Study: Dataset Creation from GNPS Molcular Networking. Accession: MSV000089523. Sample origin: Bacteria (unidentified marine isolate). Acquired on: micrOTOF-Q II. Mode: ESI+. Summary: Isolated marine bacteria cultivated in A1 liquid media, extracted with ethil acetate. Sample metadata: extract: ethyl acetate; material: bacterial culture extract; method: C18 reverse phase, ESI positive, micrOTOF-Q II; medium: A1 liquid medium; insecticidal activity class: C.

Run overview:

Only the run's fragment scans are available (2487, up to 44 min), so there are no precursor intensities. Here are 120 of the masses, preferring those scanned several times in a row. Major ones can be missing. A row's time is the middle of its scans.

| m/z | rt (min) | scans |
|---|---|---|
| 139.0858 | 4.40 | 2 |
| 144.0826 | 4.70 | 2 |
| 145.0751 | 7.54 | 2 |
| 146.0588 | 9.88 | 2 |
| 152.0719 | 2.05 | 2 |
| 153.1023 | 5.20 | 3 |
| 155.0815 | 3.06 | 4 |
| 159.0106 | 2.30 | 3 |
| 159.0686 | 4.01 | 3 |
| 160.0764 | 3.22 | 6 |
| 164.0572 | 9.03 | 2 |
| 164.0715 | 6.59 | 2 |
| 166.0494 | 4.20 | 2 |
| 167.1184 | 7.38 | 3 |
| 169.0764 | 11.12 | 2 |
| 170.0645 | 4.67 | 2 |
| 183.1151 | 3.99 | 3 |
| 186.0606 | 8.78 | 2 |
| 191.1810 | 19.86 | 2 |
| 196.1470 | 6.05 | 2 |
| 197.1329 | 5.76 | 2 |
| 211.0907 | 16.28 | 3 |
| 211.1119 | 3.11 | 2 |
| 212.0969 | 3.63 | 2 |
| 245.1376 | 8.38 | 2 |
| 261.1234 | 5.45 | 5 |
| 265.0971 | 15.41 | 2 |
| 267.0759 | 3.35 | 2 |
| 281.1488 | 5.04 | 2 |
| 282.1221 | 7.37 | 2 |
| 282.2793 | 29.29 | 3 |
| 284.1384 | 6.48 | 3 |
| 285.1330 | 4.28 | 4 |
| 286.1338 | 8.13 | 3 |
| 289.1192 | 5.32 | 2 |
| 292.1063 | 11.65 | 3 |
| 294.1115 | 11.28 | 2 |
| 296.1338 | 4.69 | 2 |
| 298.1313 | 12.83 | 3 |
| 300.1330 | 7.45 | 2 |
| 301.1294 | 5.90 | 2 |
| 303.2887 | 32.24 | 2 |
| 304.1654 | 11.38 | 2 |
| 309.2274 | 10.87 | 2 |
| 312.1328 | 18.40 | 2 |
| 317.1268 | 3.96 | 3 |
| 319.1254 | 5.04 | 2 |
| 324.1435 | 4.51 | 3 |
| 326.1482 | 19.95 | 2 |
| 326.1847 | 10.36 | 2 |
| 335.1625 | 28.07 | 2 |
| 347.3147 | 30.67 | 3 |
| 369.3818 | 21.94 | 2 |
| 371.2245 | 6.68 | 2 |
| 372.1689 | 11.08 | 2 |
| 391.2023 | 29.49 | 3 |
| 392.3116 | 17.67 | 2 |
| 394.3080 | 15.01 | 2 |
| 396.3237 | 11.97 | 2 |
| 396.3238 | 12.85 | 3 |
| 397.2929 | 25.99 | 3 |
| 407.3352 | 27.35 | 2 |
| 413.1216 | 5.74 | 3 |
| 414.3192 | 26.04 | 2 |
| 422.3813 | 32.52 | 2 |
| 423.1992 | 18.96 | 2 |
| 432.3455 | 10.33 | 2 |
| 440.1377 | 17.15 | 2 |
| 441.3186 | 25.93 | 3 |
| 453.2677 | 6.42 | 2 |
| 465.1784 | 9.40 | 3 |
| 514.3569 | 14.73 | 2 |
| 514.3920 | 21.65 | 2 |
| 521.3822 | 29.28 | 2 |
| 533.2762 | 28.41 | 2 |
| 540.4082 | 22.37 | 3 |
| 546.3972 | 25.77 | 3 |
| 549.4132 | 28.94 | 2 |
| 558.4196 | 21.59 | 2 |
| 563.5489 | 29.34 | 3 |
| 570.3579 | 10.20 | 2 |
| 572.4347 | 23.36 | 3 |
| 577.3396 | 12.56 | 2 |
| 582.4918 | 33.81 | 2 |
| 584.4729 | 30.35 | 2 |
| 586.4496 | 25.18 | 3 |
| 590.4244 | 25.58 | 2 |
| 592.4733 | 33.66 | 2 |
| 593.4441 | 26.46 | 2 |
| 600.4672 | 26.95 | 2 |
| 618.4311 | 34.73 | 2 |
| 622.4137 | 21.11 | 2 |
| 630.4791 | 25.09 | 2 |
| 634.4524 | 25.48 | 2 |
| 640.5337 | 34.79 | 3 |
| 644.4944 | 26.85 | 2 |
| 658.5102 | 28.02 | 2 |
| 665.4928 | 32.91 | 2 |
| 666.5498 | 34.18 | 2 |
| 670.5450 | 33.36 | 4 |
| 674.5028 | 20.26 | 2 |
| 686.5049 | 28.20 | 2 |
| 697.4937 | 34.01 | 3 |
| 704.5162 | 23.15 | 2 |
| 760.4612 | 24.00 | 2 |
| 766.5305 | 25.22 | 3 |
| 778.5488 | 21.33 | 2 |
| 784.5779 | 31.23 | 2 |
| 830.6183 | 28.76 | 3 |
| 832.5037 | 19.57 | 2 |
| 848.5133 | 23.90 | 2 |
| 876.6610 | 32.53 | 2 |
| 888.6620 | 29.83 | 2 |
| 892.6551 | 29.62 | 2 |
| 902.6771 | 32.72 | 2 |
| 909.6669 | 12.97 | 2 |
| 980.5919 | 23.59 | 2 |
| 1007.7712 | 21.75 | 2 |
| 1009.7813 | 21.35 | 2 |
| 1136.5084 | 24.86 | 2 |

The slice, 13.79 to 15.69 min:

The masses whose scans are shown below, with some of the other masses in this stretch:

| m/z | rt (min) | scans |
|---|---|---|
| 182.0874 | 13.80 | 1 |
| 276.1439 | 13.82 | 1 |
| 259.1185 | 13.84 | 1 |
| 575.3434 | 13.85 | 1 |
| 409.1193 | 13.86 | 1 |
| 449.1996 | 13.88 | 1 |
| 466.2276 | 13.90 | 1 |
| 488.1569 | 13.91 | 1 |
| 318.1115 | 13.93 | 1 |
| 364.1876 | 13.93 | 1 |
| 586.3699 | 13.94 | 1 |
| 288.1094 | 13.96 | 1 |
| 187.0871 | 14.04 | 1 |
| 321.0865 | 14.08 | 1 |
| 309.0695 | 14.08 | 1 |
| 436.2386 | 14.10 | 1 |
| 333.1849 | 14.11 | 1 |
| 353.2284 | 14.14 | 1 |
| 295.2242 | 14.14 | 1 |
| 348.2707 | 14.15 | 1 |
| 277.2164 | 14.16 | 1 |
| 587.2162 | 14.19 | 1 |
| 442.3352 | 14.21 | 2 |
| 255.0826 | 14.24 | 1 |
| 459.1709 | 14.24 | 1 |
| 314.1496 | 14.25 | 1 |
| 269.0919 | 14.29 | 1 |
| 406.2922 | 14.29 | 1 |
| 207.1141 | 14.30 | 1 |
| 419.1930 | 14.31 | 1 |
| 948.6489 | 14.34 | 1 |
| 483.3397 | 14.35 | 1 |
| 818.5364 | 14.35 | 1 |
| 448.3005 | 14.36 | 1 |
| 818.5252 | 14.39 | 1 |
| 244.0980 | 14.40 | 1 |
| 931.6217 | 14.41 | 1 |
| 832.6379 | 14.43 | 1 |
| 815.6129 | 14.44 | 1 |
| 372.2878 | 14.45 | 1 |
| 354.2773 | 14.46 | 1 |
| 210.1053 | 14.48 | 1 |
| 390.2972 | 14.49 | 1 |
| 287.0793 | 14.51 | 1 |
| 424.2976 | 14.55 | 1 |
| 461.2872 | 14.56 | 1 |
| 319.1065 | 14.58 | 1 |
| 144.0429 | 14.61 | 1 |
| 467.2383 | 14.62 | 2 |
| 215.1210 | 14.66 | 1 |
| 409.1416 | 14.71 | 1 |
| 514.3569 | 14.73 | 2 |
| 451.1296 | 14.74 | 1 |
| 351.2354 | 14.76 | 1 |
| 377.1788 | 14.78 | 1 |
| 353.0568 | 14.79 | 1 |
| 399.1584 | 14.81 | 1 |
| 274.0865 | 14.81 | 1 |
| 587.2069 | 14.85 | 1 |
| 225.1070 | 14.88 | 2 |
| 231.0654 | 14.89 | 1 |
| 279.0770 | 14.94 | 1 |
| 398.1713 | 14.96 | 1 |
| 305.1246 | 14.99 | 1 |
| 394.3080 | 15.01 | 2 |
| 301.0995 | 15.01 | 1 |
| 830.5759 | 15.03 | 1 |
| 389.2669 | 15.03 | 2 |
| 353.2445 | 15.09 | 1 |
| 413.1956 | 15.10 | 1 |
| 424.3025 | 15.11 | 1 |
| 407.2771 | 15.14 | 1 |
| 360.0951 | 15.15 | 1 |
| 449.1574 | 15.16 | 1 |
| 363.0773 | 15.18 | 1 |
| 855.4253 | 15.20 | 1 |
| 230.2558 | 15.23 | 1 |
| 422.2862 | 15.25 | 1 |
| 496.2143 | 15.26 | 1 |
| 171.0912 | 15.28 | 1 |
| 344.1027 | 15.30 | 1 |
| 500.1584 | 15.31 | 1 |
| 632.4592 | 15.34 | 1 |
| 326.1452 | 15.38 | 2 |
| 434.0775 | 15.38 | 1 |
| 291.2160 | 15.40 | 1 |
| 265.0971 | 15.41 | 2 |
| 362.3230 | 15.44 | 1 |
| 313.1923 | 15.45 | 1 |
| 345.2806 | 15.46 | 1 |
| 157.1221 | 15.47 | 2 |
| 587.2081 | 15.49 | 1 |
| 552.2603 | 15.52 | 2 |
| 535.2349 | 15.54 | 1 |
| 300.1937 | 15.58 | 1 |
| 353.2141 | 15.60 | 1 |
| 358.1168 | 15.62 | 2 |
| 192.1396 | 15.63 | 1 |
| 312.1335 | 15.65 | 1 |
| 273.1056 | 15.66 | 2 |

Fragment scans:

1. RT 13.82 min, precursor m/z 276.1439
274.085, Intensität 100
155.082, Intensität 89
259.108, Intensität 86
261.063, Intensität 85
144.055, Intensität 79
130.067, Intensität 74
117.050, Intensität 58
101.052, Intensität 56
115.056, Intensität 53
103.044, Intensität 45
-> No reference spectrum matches. No formula scored well.

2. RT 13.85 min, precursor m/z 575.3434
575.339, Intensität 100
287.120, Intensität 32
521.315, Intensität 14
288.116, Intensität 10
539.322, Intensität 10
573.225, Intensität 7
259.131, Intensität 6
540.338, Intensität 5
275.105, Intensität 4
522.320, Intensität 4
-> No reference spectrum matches. No formula scored well. Precursor loses 2 H2O to 539.322.

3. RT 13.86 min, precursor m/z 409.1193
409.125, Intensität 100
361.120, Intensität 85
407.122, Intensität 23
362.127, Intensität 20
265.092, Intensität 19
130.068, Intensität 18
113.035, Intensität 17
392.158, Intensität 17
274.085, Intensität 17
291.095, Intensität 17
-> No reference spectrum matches. Formula candidates: C17H21N4O6S+, score 0.10.

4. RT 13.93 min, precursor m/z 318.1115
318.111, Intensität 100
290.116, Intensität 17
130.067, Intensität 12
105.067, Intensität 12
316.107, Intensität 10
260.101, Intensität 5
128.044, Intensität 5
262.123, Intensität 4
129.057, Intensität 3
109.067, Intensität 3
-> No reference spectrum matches. No formula scored well. Precursor loses CO to 290.116.

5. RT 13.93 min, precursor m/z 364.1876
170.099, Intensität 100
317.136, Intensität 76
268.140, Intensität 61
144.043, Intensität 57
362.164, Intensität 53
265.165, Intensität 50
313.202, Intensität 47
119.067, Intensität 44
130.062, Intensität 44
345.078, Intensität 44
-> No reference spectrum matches. No formula scored well.

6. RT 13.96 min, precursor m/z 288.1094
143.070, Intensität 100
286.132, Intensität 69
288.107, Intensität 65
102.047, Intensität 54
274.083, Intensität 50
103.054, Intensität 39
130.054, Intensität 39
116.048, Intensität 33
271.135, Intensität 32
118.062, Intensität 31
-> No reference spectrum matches. No formula scored well.

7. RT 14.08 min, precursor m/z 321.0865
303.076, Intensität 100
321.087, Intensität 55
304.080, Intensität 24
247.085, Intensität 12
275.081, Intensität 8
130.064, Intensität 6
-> C18H13N2O4+; most likely C18H12N2O4 as [M+H]+. No structure assigned. Estimated probability 0.96.
Peaks:
- 321.087 = precursor
- 303.076 = C18H11N2O3+ (H2O lost)
- 275.081 = C17H11N2O2+ (CH2O2 lost)
- 247.085 = C16H11N2O+ (C2H2O3 lost)
- 130.064 = C9H8N+ (C9H5NO4 lost)

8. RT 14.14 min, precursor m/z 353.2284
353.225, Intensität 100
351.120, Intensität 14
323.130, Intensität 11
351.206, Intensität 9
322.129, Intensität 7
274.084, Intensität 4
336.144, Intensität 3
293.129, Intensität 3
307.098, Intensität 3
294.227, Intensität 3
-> Composition C18H34NaO5+; not identified further. Another ion of the same compound would help confirm this.

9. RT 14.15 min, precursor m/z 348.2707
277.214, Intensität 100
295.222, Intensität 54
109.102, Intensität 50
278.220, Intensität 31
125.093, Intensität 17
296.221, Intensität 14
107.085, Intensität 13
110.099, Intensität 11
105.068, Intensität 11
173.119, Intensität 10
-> C18H38NO5+; most likely C18H34O5 as [M+NH4]+. No structure assigned. Estimated probability 0.93.
Peaks:
- 296.221 = C17H30NO3+
- 277.214 = C18H29O2+
- 109.102 = C8H13+
- 107.085 = C8H11+
- 105.068 = C8H9+

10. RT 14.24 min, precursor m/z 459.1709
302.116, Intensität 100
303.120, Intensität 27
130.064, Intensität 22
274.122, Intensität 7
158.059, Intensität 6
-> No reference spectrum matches. Formula candidates: C22H27N4O5S+, score 0.24.

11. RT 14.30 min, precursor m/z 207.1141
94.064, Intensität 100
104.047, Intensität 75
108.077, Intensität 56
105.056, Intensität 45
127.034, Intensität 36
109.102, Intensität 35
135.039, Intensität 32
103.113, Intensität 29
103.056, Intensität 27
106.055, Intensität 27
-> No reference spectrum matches. No formula scored well. Low-mass fragments fit 109.102 C8H13+, 103.113 C6H15O+.

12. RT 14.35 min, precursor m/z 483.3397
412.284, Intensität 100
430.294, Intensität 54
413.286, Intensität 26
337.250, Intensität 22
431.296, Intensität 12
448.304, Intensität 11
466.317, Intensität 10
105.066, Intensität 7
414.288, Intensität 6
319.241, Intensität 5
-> [M+NH4]+ of C26H43NO6: glycocholic acid, CC(CCC(=O)NCC(=O)O)C1CCC2C3C(O)CC4CC(O)CCC4(C)C3CC(O)C12C, or an isomer much like it. Estimated probability 1.00.
Peaks:
- 466.317 = C26H44NO6+ (NH3 lost)
- 448.304 = C26H42NO5+ (H2O + NH3 lost)
- 430.294 = C26H40NO4+ (2 H2O + NH3 lost)
- 412.284 = C26H38NO3+
- 319.241 = C24H31+
- 105.066 = C3H9N2O2+
Possible structures for C26H43NO6 [M+NH4]+ (probability):
- glycocholic acid, CC(CCC(=O)NCC(=O)O)C1CCC2C3C(O)CC4CC(O)CCC4(C)C3CC(O)C12C 36%
- CC(CCC(=O)NCC(=O)O)C1CCC2C3(O)CCC4CC(O)CCC4(C)C3CC(O)C12C 15%
- glycohyocholic acid, CC(CCC(=O)NCC(=O)O)C1CCC2C3C(O)C(O)C4CC(O)CCC4(C)C3CCC12C 13%
- CC(CCC(=O)NCC(=O)O)C1CCC2C3CC(O)C4CC(O)CCC4(C)C3CC(O)C12C 12%
- none of these 24%

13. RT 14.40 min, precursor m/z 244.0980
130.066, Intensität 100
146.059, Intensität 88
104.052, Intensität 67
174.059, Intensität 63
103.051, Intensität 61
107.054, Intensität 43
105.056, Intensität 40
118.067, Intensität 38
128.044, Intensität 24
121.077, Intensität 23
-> C14H14NO3+; most likely C14H13NO3 as [M+H]+. No structure assigned. Some main peaks are unassigned, so the spectrum may be mixed.

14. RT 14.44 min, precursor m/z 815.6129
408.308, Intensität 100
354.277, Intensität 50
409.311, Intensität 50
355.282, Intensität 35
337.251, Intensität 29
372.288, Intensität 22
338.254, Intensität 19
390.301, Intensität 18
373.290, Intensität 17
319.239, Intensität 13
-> Composition C48H83N2O8+; not identified further. Estimated probability 0.92.
Peaks:
- 408.308 = C24H42NO4+
- 372.288 = C24H38NO2+
- 355.282 = C21H39O4+
- 354.277 = C24H36NO+
- 338.254 = C16H36NO6+

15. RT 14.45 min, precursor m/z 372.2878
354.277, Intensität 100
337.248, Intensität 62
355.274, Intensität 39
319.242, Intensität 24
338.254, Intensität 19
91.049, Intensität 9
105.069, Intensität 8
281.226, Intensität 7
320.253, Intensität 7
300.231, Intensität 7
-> Composition C24H38NO2+; not identified further. Estimated probability 0.97.
Peaks:
- 354.277 = C24H36NO+ (H2O lost)
- 337.248 = C24H33O+ (H2O + NH3 lost)
- 319.242 = C24H31+ (2 H2O + NH3 lost)
- 300.231 = C20H30NO+ (C4H8O lost)
- 281.226 = C21H29+ (C3H9NO2 lost)
- 105.069 = C8H9+
Possible structures (probability):
- CC(CCC(N)=O)C1CCC2C3C(O)CC4CC(O)CCC4(C)C3CC(O)C12C as [M+H-2H2O]+ 23%
- CC(CCC(N)=O)C1CCC2=C3CCC4CC(O)CCC4(C)C3CC(O)C21C as [M+H-H2O]+ 20%
- CC(CCC(N)=O)C1CCC2C3C(=O)CC4CC(O)CCC4(C)C3CCC12C as [M+H-H2O]+ 7%
- none of these 50%

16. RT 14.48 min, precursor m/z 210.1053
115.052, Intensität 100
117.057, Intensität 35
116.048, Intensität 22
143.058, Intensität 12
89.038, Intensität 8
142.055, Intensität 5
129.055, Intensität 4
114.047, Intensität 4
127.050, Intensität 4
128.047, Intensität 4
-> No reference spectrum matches. Formula candidates: C10H16N3S+, score 0.18.

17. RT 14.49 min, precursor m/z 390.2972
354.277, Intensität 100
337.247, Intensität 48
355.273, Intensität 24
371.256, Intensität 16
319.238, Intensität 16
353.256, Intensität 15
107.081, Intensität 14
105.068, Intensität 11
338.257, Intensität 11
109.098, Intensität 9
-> Ion formula probably C24H40NO3+. Estimated probability 0.59.
Peaks:
- 354.277 = C24H36NO+ (2 H2O lost)
- 319.238 = C24H31+
- 105.068 = C8H9+
Possible structures (probability):
- CC(CCC(N)=O)C1CCC2C3C(O)CC4CC(O)CCC4(C)C3CC(O)C12C as [M+H-H2O]+ 15%
- CC(CCC(N)=O)C1CCC2C3C(=O)CC4CC(O)CCC4(C)C3CCC12C as [M+H]+ 8%
- none of these 77%

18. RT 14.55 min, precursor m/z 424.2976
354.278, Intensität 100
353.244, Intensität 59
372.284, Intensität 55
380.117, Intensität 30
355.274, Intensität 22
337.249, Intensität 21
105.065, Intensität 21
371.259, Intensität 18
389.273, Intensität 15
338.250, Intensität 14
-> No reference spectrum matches. Formula candidates: C26H38N3O2+, score 0.10.

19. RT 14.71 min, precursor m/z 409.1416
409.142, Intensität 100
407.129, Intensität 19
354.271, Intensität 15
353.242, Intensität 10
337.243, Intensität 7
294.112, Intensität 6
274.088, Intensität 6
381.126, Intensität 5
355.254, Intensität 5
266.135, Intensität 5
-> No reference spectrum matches. No formula scored well.

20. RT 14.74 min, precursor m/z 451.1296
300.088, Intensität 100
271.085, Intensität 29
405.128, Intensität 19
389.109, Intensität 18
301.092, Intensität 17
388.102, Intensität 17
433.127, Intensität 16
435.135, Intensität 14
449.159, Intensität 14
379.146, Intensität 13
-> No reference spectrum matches. Formula candidates: C27H19N2O5+, score 0.18.

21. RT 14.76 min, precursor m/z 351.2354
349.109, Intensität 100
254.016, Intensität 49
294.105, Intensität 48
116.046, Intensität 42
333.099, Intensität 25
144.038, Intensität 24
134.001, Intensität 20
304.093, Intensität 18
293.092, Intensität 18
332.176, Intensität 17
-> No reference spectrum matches. No formula scored well.

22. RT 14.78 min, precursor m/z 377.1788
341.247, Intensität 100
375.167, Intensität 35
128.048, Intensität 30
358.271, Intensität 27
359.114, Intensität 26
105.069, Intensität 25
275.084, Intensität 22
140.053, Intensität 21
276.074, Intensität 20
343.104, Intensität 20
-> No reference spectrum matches. No formula scored well.

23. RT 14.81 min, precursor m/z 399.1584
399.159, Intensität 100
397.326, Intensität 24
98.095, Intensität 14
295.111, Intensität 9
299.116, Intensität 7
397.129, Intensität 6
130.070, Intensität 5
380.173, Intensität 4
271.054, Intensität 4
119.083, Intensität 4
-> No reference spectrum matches. No formula scored well. Low-mass fragments fit 98.095 C6H12N+.

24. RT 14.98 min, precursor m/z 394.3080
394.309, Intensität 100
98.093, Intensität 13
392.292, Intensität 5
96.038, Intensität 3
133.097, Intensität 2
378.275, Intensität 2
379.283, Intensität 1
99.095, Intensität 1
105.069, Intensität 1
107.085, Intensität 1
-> C27H40NO+; most likely C27H39NO as [M+H]+. No structure assigned.

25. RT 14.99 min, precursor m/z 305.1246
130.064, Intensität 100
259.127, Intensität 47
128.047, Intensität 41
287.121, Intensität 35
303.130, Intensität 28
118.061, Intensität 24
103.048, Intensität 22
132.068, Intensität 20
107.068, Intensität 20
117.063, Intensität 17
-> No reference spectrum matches. No formula scored well. Low-mass fragments fit 107.068 C4H11O3+.

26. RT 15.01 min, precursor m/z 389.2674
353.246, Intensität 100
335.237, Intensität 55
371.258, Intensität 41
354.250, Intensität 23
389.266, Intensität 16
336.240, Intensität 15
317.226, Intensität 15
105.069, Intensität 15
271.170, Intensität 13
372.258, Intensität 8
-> C24H37O4+; most likely C24H36O4 as [M+H]+. No structure assigned. Estimated probability 0.79. Class: Steroids and steroid derivatives.
Peaks:
- 389.266 = precursor
- 371.258 = C24H35O3+ (H2O lost)
- 353.246 = C24H33O2+ (2 H2O lost)
- 335.237 = C24H31O+ (3 H2O lost)
- 317.226 = C24H29+
- 271.170 = C18H23O2+ (C6H14O2 lost)
- 105.069 = C8H9+

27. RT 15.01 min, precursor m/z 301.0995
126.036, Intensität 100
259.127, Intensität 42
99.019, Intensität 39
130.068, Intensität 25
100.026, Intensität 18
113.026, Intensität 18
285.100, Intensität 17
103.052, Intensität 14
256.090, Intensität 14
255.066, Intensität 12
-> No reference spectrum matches. No formula scored well.

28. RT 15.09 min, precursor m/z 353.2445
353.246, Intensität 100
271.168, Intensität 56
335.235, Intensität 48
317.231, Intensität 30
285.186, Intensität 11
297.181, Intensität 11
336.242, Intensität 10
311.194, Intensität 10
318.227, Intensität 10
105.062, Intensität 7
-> Appears at about the same time as scan 26, and the two masses fit one molecule, C24H36O4, as [M+H]+ there and [M+H-2H2O]+ here. That would make the ion C24H33O2+.
Peaks:
- 353.246 = precursor
- 335.235 = C24H31O+ (H2O lost)
- 297.181 = C20H25O2+ (C4H8 lost)
- 285.186 = C19H25O2+ (C5H8 lost)
- 271.168 = C18H23O2+ (C6H10 lost)

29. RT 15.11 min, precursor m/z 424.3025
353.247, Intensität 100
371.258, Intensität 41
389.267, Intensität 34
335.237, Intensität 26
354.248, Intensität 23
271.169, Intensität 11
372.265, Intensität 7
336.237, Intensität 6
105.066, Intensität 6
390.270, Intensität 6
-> Likely 7-Ketodeoxycholic acid, CC(CCC(=O)O)C1CCC2C3C(=O)CC4CC(O)CCC4(C)C3CC(O)C12C or a close isomer (C24H38O5, [M+NH4]+). Estimated probability 0.85.
Peaks:
- 389.267 = C24H37O4+ (H2O + NH3 lost)
- 371.258 = C24H35O3+ (2 H2O + NH3 lost)
- 353.247 = C24H33O2+
- 335.237 = C24H31O+
Possible structures for C24H38O5 [M+NH4]+ (probability):
- 7-Ketodeoxycholic acid, CC(CCC(=O)O)C1CCC2C3C(=O)CC4CC(O)CCC4(C)C3CC(O)C12C 47%
- none of these 53%

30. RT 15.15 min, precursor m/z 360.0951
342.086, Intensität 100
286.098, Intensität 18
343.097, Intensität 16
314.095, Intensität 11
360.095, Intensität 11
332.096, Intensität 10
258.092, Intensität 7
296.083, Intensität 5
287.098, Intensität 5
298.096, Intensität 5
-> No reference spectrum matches. Formula candidates: C15H17F3N3O2S+, score 0.54; C17H15FN3O5+, score 0.44. Top candidate: [M+H]+ of C15H16F3N3O2S. If C15H17F3N3O2S+: assigned ions: 342.086 C15H15F3N3OS+, 314.095 C14H15F3N3S+, 296.083 C13H15FN3O2S+, 287.098 C13H14F3N2O2+. Precursor loses CO to 332.096.

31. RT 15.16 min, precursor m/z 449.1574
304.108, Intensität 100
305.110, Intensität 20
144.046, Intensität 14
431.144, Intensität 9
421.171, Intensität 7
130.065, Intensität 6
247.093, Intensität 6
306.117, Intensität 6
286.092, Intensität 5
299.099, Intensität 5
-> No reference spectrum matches. Formula candidates: C22H29N2O4S2+, score 0.09.

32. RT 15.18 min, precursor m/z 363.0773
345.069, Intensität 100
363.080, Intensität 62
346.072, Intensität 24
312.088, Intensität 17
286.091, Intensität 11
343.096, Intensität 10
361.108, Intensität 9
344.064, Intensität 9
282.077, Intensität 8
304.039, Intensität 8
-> Ion C17H16FN2O4S+; neutral C17H15FN2O4S, RDBE 11; structure open.
Peaks:
- 363.080 = precursor
- 345.069 = C17H14FN2O3S+ (H2O lost)
- 304.039 = C15H11FNO3S+ (C2H5NO lost)
- 286.091 = C16H16NO2S+ (CFNO2 lost)

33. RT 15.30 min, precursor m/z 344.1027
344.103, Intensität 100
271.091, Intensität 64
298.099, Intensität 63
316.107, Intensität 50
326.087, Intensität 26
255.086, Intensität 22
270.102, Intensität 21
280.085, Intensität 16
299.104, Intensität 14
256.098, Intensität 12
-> Ion formula probably C20H14N3O3+. Estimated probability 0.68.
Peaks:
- 326.087 = C20H12N3O2+ (H2O lost)
- 316.107 = C19H14N3O2+ (CO lost)
- 298.099 = C19H12N3O+ (CH2O2 lost)
- 280.085 = C19H10N3+ (CH2O2 + H2O lost)
- 270.102 = C18H12N3+ (C2H2O3 lost)

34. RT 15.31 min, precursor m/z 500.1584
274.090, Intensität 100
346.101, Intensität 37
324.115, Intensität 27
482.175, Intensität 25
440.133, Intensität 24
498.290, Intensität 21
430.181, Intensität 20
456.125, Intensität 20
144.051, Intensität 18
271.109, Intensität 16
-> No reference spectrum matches. No formula scored well. Precursor loses C2H4O2 to 440.133.

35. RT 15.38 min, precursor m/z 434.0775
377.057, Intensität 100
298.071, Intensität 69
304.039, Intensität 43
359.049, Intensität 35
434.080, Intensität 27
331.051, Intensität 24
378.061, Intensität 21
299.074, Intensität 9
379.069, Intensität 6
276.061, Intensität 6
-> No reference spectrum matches. No formula scored well.

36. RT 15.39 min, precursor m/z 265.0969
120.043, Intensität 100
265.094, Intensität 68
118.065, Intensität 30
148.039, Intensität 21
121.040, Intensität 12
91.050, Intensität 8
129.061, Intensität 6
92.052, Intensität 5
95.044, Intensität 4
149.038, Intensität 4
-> C16H13N2O2+; most likely C16H12N2O2 as [M+H]+. No structure assigned. Estimated probability 0.89.
Peaks:
- 265.094 = precursor
- 148.039 = C8H6NO2+ (C8H7N lost)
- 121.040 = C6H5N2O+ (C10H8O lost)
- 120.043 = C7H6NO+ (C9H7NO lost)
- 118.065 = C8H8N+ (C8H5NO2 lost)
Possible structures for C16H12N2O2 [M+H]+ (probability):
- O=C1Nc2ccccc2C(=O)N2c3ccccc3CC12 6%
- 3-benzylidene-1H-1,4-benzodiazepine-2,5-dione, O=C1Nc2ccccc2C(=O)NC1=Cc1ccccc1 (in silico) 4%
- 2-[2-(2-cyanophenoxy)ethoxy]benzonitrile, N#Cc1ccccc1OCCOc1ccccc1C#N 3%
- none of these 87%

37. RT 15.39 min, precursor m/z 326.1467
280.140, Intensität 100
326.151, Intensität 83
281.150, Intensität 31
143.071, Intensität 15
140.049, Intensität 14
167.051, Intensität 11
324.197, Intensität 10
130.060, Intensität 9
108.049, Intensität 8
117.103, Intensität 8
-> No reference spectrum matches. Formula candidates: C18H20N3O3+, score 0.16; C13H20N5O5+, score 0.12. Precursor loses CH2O2 to 280.140. Low-mass fragments fit 117.103 C5H13N2O+.

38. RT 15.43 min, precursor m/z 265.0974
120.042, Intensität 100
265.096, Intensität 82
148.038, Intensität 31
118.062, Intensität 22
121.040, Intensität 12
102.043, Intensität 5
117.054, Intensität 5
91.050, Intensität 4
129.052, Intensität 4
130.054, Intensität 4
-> C16H13N2O2+; most likely C16H12N2O2 as [M+H]+. No structure assigned. Estimated probability 0.95.
Peaks:
- 265.096 = precursor
- 148.038 = C8H6NO2+ (C8H7N lost)
- 121.040 = C6H5N2O+ (C10H8O lost)
- 120.042 = C7H6NO+ (C9H7NO lost)
Possible structures for C16H12N2O2 [M+H]+ (probability):
- O=C1Nc2ccccc2C(=O)N2c3ccccc3CC12 45%
- 2-hydroxy-2-(1H-indol-3-yl)-1H-indol-3-one, O=C1c2ccccc2NC1(O)c1c[nH]c2ccccc12 4%
- none of these 51%

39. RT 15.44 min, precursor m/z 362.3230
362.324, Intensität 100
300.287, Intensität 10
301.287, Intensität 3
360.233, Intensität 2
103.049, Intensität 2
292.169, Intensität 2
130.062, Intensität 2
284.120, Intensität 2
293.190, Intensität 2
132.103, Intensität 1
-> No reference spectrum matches. No formula scored well.

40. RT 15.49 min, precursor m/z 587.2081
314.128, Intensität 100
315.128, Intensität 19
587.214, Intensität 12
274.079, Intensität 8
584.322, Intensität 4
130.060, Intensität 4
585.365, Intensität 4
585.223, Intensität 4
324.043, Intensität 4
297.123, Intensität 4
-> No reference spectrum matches. Formula candidates: C25H35N2O14+, score 0.10.

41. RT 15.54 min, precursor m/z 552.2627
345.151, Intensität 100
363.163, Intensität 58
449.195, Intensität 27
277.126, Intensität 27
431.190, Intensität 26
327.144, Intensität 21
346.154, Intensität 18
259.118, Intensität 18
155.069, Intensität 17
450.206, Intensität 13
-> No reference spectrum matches. Formula candidates: C31H38NO8+, score 0.10.

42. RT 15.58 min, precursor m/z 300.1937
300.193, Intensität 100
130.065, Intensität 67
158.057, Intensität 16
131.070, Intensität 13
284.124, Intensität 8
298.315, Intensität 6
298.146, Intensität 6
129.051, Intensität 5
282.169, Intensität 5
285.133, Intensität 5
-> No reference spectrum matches. Formula candidates: C12H31NO5P+, score 0.21.

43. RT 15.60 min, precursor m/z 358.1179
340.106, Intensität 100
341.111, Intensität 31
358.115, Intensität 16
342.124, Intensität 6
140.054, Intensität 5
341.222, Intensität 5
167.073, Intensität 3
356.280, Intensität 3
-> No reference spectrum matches. Formula candidates: C21H16N3O3+, score 0.56. Precursor loses H2O to 340.106.

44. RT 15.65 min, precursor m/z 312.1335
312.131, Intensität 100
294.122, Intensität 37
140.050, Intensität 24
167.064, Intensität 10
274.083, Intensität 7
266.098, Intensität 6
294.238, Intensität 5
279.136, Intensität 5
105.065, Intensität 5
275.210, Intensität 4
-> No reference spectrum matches. Formula candidates: C10H23N3O6P+, score 0.10. Precursor loses H2O to 294.122.

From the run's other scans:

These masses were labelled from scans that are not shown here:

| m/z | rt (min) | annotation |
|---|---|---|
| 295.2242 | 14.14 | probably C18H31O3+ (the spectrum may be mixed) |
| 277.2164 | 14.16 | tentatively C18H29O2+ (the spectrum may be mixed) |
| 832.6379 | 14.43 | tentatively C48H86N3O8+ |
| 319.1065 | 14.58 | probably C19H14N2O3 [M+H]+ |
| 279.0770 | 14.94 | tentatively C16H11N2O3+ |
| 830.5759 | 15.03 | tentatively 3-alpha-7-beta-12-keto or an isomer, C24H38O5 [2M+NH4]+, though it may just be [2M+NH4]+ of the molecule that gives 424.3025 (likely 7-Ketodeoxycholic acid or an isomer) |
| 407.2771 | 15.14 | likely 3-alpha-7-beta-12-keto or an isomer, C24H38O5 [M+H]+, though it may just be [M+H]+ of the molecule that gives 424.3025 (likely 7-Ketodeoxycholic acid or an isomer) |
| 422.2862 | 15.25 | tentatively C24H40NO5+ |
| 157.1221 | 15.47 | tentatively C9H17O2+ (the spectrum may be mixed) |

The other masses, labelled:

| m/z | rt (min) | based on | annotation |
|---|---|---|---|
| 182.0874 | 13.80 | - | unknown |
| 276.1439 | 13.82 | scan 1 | unknown |
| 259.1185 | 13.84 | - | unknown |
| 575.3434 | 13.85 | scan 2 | unknown |
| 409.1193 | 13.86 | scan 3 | unknown |
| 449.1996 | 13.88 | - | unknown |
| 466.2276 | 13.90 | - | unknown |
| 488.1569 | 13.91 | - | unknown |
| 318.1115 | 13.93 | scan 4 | unknown |
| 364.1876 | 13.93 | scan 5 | unknown |
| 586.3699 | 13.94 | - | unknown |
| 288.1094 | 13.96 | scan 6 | unknown |
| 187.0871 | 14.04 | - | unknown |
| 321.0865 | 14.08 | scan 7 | probably C18H12N2O4 [M+H]+ |
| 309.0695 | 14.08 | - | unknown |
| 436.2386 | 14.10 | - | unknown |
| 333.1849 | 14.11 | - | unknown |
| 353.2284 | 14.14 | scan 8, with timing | probably [M+Na]+ of the molecule that gives 348.2707 (C18H34O5) |
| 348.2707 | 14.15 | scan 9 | probably C18H34O5 [M+NH4]+ |
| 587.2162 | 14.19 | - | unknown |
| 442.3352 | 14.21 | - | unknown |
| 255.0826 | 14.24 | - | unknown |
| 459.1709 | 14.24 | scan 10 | unknown |
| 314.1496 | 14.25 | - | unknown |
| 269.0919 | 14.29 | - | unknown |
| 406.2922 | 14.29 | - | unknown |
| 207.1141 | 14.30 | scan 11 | unknown |
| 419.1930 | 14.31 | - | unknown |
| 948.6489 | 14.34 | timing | probably [2M+NH4]+ of the molecule that gives 483.3397 (glycocholic acid or an isomer) |
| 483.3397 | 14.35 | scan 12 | glycocholic acid or an isomer, C26H43NO6 [M+NH4]+ |
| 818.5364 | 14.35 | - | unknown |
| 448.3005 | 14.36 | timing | probably [M+H-H2O]+ of the molecule that gives 483.3397 (glycocholic acid or an isomer) |
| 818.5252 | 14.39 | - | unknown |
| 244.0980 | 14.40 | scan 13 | probably C14H13NO3 [M+H]+ (the spectrum may be mixed) |
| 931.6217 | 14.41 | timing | probably [2M+H]+ of the molecule that gives 483.3397 (glycocholic acid or an isomer) |
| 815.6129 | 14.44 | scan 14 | C48H83N2O8+ |
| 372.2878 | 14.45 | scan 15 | C24H38NO2+ |
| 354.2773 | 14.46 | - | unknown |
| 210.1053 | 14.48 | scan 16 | unknown |
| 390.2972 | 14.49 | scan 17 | tentatively C24H40NO3+ |
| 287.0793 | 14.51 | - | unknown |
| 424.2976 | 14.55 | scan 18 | unknown |
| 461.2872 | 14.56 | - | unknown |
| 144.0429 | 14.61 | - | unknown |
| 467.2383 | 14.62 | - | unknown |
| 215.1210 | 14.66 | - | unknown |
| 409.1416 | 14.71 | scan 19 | unknown |
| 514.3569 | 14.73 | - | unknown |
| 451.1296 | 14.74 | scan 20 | unknown |
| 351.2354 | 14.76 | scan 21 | unknown |
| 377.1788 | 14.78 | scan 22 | unknown |
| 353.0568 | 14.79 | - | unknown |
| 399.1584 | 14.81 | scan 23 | unknown |
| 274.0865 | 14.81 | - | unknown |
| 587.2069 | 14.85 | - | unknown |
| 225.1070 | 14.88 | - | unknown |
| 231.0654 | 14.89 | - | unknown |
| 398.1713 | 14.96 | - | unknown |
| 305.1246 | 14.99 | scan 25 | unknown |
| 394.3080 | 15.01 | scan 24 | probably C27H39NO [M+H]+ |
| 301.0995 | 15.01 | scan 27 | unknown |
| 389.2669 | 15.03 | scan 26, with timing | probably [M+H-H2O]+ of the molecule that gives 424.3025 (likely 7-Ketodeoxycholic acid or an isomer) |
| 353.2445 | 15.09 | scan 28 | probably C24H33O2+ |
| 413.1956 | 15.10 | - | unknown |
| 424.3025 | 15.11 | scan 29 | likely 7-Ketodeoxycholic acid or an isomer, C24H38O5 [M+NH4]+ |
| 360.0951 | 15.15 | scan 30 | unknown |
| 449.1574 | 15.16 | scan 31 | unknown |
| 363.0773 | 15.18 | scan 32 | C17H16FN2O4S+ |
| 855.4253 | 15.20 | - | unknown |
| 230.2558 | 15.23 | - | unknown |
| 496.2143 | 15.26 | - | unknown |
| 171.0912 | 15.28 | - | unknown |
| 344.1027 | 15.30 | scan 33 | tentatively C20H14N3O3+ |
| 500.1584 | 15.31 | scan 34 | unknown |
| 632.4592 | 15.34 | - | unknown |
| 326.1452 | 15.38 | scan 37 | unknown |
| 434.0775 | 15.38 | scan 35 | unknown |
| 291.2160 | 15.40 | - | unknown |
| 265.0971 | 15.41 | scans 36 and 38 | probably C16H12N2O2 [M+H]+ |
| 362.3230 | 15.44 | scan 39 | unknown |
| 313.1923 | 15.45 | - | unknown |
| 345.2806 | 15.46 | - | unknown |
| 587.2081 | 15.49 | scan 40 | unknown |
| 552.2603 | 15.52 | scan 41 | unknown |
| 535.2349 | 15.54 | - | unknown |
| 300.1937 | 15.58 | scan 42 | unknown |
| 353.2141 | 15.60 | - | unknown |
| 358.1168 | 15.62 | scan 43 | unknown |
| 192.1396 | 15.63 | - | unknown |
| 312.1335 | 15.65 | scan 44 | unknown |
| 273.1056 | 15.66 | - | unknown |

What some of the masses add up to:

- At 14.15 min, 2 masses probably come from one molecule, C18H34O5: 348.2707 [M+NH4]+ and 353.2284 [M+Na]+.
- At 14.35 min, 4 masses probably come from one molecule, glycocholic acid or an isomer (C26H43NO6): 483.3397 [M+NH4]+, 448.3005 [M+H-H2O]+, 931.6217 [2M+H]+ and 948.6489 [2M+NH4]+.
- At 15.11 min, 2 masses probably come from one molecule, likely 7-Ketodeoxycholic acid or an isomer (C24H38O5): 424.3025 [M+NH4]+ and 389.2669 [M+H-H2O]+.